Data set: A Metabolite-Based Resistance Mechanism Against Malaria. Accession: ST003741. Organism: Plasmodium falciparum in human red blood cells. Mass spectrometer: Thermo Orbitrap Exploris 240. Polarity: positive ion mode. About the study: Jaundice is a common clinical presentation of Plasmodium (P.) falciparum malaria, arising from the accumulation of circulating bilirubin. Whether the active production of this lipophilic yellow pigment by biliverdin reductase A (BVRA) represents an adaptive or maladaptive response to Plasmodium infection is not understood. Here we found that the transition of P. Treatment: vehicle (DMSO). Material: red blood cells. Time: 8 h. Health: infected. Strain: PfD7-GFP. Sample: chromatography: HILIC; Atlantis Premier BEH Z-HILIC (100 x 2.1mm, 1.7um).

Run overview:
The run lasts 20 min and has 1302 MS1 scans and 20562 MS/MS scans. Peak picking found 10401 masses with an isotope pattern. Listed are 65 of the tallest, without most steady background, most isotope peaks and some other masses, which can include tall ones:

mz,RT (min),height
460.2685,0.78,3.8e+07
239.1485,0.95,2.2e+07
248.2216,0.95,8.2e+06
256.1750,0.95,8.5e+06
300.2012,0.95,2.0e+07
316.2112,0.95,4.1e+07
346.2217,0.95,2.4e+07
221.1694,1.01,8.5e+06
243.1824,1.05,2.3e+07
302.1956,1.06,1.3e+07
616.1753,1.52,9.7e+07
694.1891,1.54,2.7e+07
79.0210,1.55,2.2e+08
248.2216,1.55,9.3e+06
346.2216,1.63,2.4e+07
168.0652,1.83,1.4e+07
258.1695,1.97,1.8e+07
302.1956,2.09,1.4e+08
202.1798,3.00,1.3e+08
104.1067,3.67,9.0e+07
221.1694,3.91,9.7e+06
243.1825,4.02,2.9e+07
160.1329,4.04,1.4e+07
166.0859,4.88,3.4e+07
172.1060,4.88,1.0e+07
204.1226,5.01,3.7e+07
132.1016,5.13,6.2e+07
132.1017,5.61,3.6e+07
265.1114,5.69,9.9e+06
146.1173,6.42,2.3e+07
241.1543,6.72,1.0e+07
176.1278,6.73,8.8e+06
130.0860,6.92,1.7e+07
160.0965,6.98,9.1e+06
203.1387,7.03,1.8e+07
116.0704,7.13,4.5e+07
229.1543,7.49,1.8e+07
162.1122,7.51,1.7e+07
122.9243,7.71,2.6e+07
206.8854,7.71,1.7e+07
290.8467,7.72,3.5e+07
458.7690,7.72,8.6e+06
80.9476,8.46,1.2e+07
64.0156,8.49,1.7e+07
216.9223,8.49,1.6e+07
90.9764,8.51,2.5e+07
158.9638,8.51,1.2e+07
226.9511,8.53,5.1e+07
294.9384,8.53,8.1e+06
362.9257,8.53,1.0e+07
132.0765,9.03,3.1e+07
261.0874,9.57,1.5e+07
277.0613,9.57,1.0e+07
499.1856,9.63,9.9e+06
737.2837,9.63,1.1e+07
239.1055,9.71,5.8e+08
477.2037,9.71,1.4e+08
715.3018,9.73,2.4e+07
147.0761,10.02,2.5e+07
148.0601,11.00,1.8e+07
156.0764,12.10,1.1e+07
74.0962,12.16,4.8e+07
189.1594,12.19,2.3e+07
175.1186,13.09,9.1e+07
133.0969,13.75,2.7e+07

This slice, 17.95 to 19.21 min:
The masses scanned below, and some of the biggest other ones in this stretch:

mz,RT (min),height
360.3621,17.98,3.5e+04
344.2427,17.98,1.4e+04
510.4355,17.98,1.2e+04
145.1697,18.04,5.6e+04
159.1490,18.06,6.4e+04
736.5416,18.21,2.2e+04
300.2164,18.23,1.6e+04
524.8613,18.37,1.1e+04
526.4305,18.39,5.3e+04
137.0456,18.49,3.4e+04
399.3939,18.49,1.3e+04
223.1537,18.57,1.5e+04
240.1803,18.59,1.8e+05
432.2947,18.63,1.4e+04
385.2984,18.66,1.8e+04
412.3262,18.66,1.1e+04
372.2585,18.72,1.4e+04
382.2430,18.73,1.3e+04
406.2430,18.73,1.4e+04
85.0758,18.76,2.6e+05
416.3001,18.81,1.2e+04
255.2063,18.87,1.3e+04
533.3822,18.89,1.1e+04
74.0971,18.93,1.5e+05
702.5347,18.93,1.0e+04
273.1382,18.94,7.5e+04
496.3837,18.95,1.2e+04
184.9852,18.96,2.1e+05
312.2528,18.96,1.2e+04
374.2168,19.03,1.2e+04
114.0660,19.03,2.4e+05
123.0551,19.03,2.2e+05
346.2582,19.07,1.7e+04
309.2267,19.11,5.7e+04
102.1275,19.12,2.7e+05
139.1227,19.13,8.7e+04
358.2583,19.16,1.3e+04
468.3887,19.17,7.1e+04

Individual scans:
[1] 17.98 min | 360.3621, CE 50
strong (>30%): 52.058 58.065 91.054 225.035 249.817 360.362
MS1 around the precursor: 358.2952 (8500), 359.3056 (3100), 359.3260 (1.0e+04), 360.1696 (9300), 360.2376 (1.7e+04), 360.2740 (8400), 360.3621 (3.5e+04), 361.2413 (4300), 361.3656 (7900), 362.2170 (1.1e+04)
Likely Cetalkonium, CCCCCCCCCCCCCCCC[N+](C)(C)Cc1ccccc1 or a close isomer (C25H46N, [M]+). Confidence 0.84. Likely class: Benzene and substituted derivatives.
Ranked candidates for C25H46N [M]+:
- Cetalkonium, CCCCCCCCCCCCCCCC[N+](C)(C)Cc1ccccc1 0.49
- benzyl-(2-ethyltetradecyl)-dimethylazanium, CCCCCCCCCCCCC(CC)C[N+](C)(C)Cc1ccccc1 0.03
- something else 0.48
Peak assignments:
- 360.362: C25H46N+ (precursor)
- 91.054: C7H7+
- 58.065: C3H8N+

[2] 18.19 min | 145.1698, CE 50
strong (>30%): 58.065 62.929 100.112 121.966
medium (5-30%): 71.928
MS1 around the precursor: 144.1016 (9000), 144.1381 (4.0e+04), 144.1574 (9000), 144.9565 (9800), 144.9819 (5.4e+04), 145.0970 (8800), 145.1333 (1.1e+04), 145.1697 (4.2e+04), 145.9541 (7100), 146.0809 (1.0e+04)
Best ion formula, uncertain: C8H21N2+. Confidence 0.71. The spectrum may be mixed.
Ranked candidates for C8H20N2 [M+H]+:
- 1-N,1-N,3-N,3-N-tetramethylbutane-1,3-diamine, CC(CCN(C)C)N(C)C 0.10
- N',N'-dimethylhexane-1,6-diamine, CN(C)CCCCCCN 0.07
- N,N'-diethylbutane-1,4-diamine, CCNCCCCNCC 0.04
- something else 0.79
Peak assignments:
- 100.112: C6H14N+
- 58.065: C3H8N+

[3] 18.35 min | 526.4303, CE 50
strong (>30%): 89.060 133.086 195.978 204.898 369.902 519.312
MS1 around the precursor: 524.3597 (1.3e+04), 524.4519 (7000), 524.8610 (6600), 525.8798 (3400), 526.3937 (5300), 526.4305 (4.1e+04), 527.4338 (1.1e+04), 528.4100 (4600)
Best ion formula, uncertain: C27H60NO8+. Some main peaks are unassigned, so the spectrum may be mixed.

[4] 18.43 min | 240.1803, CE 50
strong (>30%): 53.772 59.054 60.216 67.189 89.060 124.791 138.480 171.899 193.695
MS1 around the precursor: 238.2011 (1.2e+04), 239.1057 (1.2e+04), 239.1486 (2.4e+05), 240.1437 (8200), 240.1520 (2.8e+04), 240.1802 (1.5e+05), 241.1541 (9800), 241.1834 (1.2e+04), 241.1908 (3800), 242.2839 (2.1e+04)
Best ion formula, uncertain: C10H26NO5+. Some main peaks are unassigned, so the spectrum may be mixed.

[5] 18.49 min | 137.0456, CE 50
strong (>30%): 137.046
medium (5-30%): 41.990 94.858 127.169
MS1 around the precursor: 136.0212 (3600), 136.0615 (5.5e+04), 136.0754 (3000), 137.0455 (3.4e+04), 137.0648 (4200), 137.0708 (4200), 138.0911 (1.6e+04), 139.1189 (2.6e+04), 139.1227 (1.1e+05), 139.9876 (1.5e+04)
Best ion formula, uncertain: C5H5N4O+.

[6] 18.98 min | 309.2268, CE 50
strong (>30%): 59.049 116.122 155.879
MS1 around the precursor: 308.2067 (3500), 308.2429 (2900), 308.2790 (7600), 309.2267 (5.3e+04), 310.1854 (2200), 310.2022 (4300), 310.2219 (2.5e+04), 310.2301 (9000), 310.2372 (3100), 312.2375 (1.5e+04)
Best ion formula, uncertain: C15H33O6+. Confidence 0.54.
Ranked candidates for C15H32O6 [M+H]+:
- PPG (5), CC(O)COC(C)COC(C)COC(C)COC(C)CO 0.42
- something else 0.58
Peak assignments:
- 59.049: C3H7O+

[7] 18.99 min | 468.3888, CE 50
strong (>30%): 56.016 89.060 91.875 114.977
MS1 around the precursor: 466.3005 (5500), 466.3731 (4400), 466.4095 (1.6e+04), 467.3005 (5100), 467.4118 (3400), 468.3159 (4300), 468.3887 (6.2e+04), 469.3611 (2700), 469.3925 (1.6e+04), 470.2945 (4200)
The ion is C24H54NO7+. This scan alone may not settle the call. Some main peaks are unassigned, so the spectrum may be mixed.

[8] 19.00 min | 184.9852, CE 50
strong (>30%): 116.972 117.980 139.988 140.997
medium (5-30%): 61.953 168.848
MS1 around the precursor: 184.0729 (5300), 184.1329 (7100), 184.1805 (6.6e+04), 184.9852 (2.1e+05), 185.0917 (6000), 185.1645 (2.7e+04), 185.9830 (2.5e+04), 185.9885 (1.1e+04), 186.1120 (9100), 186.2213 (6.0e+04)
Reads as inorganic or metal-containing ion. Confidence 0.80.

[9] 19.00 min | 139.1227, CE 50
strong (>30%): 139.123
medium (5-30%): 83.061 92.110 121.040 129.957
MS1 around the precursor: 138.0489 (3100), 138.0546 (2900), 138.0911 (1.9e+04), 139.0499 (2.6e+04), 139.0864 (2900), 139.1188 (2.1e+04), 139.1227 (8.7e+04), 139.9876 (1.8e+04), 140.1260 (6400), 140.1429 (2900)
The ion is C8H15N2+.

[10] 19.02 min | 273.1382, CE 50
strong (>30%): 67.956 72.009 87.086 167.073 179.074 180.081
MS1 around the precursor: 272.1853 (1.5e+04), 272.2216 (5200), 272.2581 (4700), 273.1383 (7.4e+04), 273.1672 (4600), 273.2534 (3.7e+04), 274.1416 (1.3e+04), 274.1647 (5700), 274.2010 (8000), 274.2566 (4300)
Tentatively N=C1C=CC(=C(c2ccccc2)c2ccc(N)cc2)C=C1 (C19H16N2, [M+H]+). Confidence 0.57.
Ranked candidates for C19H16N2 [M+H]+:
- N=C1C=CC(=C(c2ccccc2)c2ccc(N)cc2)C=C1 0.57
- something else 0.43
Peak assignments:
- 180.081: C13H10N+
- 167.073: C12H9N+•

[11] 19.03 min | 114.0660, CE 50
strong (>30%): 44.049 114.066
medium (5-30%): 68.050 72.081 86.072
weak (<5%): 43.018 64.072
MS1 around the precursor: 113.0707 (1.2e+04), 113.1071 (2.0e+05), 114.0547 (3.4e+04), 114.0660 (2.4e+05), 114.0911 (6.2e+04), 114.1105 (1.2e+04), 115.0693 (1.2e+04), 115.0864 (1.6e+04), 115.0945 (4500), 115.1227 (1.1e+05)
[M+H]+ of C4H7N3O, probably Creatinine, CN1CC(=O)NC1=N. Confidence 0.86. Likely class: Carboxylic acids and derivatives.
Ranked candidates for C4H7N3O [M+H]+:
- Creatinine, CN1CC(=O)NC1=N 0.86
- something else 0.14
Peak assignments:
- 114.066: C4H8N3O+ (precursor)
- 86.072: C3H8N3+
- 44.049: C2H6N+
- 43.018: C2H3O+

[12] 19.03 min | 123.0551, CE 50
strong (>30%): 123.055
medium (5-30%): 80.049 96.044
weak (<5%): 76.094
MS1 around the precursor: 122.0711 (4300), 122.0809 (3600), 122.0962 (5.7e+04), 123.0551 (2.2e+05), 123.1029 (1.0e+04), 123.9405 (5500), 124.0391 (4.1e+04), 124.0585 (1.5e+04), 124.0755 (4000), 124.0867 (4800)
Tentatively Nicotinamide, NC(=O)c1cccnc1 (C6H6N2O, [M+H]+). Confidence 0.51.
Ranked candidates for C6H6N2O [M+H]+:
- Nicotinamide, NC(=O)c1cccnc1 0.51
- Isonicotinamide, NC(=O)c1ccncc1 0.19
- something else 0.30
Peak assignments:
- 123.055: C6H7N2O+ (precursor)
- 96.044: C5H6NO+
- 80.049: C5H6N+

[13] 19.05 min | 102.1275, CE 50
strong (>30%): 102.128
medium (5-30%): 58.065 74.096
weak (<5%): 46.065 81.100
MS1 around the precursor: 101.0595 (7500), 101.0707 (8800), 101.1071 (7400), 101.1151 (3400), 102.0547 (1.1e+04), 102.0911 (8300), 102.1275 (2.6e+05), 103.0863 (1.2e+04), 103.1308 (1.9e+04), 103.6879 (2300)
[M+H]+ of C6H15N, probably Triethylamine, CCN(CC)CC. Confidence 0.71. Likely class: Organonitrogen compounds.
Ranked candidates for C6H15N [M+H]+:
- Triethylamine, CCN(CC)CC 0.71
- something else 0.29
Peak assignments:
- 102.128: C6H16N+ (precursor)
- 74.096: C4H12N+
- 58.065: C3H8N+
- 46.065: C2H8N+

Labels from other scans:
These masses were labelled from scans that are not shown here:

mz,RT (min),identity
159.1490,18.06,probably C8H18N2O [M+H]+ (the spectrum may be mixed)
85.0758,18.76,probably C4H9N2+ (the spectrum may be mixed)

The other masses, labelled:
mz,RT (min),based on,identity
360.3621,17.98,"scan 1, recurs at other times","likely Cetalkonium or an isomer, C25H46N [M]+, usually a lab contaminant (perhaps background, or a peak's tail)"
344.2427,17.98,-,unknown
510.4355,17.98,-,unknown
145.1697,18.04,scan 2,tentatively C8H21N2+ (the spectrum may be mixed)
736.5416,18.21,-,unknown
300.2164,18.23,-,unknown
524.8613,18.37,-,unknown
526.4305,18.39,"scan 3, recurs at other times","tentatively C27H60NO8+ (the spectrum may be mixed) (perhaps background, or a peak's tail)"
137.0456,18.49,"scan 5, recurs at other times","tentatively C5H5N4O+ (perhaps background, or a peak's tail)"
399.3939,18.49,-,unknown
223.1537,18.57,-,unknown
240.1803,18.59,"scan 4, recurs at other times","tentatively C10H26NO5+ (the spectrum may be mixed) (perhaps background, or a peak's tail)"
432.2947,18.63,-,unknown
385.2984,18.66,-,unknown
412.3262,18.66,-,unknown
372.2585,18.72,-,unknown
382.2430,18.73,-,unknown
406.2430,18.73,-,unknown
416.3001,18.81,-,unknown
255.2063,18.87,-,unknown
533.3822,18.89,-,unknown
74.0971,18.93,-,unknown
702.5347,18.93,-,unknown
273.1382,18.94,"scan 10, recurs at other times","tentatively N=C1C=CC(=C(c2ccccc2)c2ccc(N)cc2)C=C1, C19H16N2 [M+H]+ (perhaps background, or a peak's tail)"
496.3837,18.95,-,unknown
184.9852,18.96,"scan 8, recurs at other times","probably an inorganic or metal-containing ion (perhaps background, or a peak's tail)"
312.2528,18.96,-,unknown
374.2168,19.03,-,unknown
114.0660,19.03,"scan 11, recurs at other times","likely Creatinine, C4H7N3O [M+H]+ (perhaps background, or a peak's tail)"
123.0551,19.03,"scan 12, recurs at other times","tentatively Nicotinamide, C6H6N2O [M+H]+ (perhaps background, or a peak's tail)"
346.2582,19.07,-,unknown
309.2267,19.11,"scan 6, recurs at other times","tentatively C15H33O6+ (perhaps background, or a peak's tail)"
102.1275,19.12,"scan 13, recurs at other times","likely Triethylamine, C6H15N [M+H]+, usually a lab contaminant (perhaps background, or a peak's tail)"
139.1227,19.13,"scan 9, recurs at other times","probably C8H15N2+ (perhaps background, or a peak's tail)"
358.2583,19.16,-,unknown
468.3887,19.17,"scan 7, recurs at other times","probably C24H54NO7+ (the spectrum may be mixed) (perhaps background, or a peak's tail)"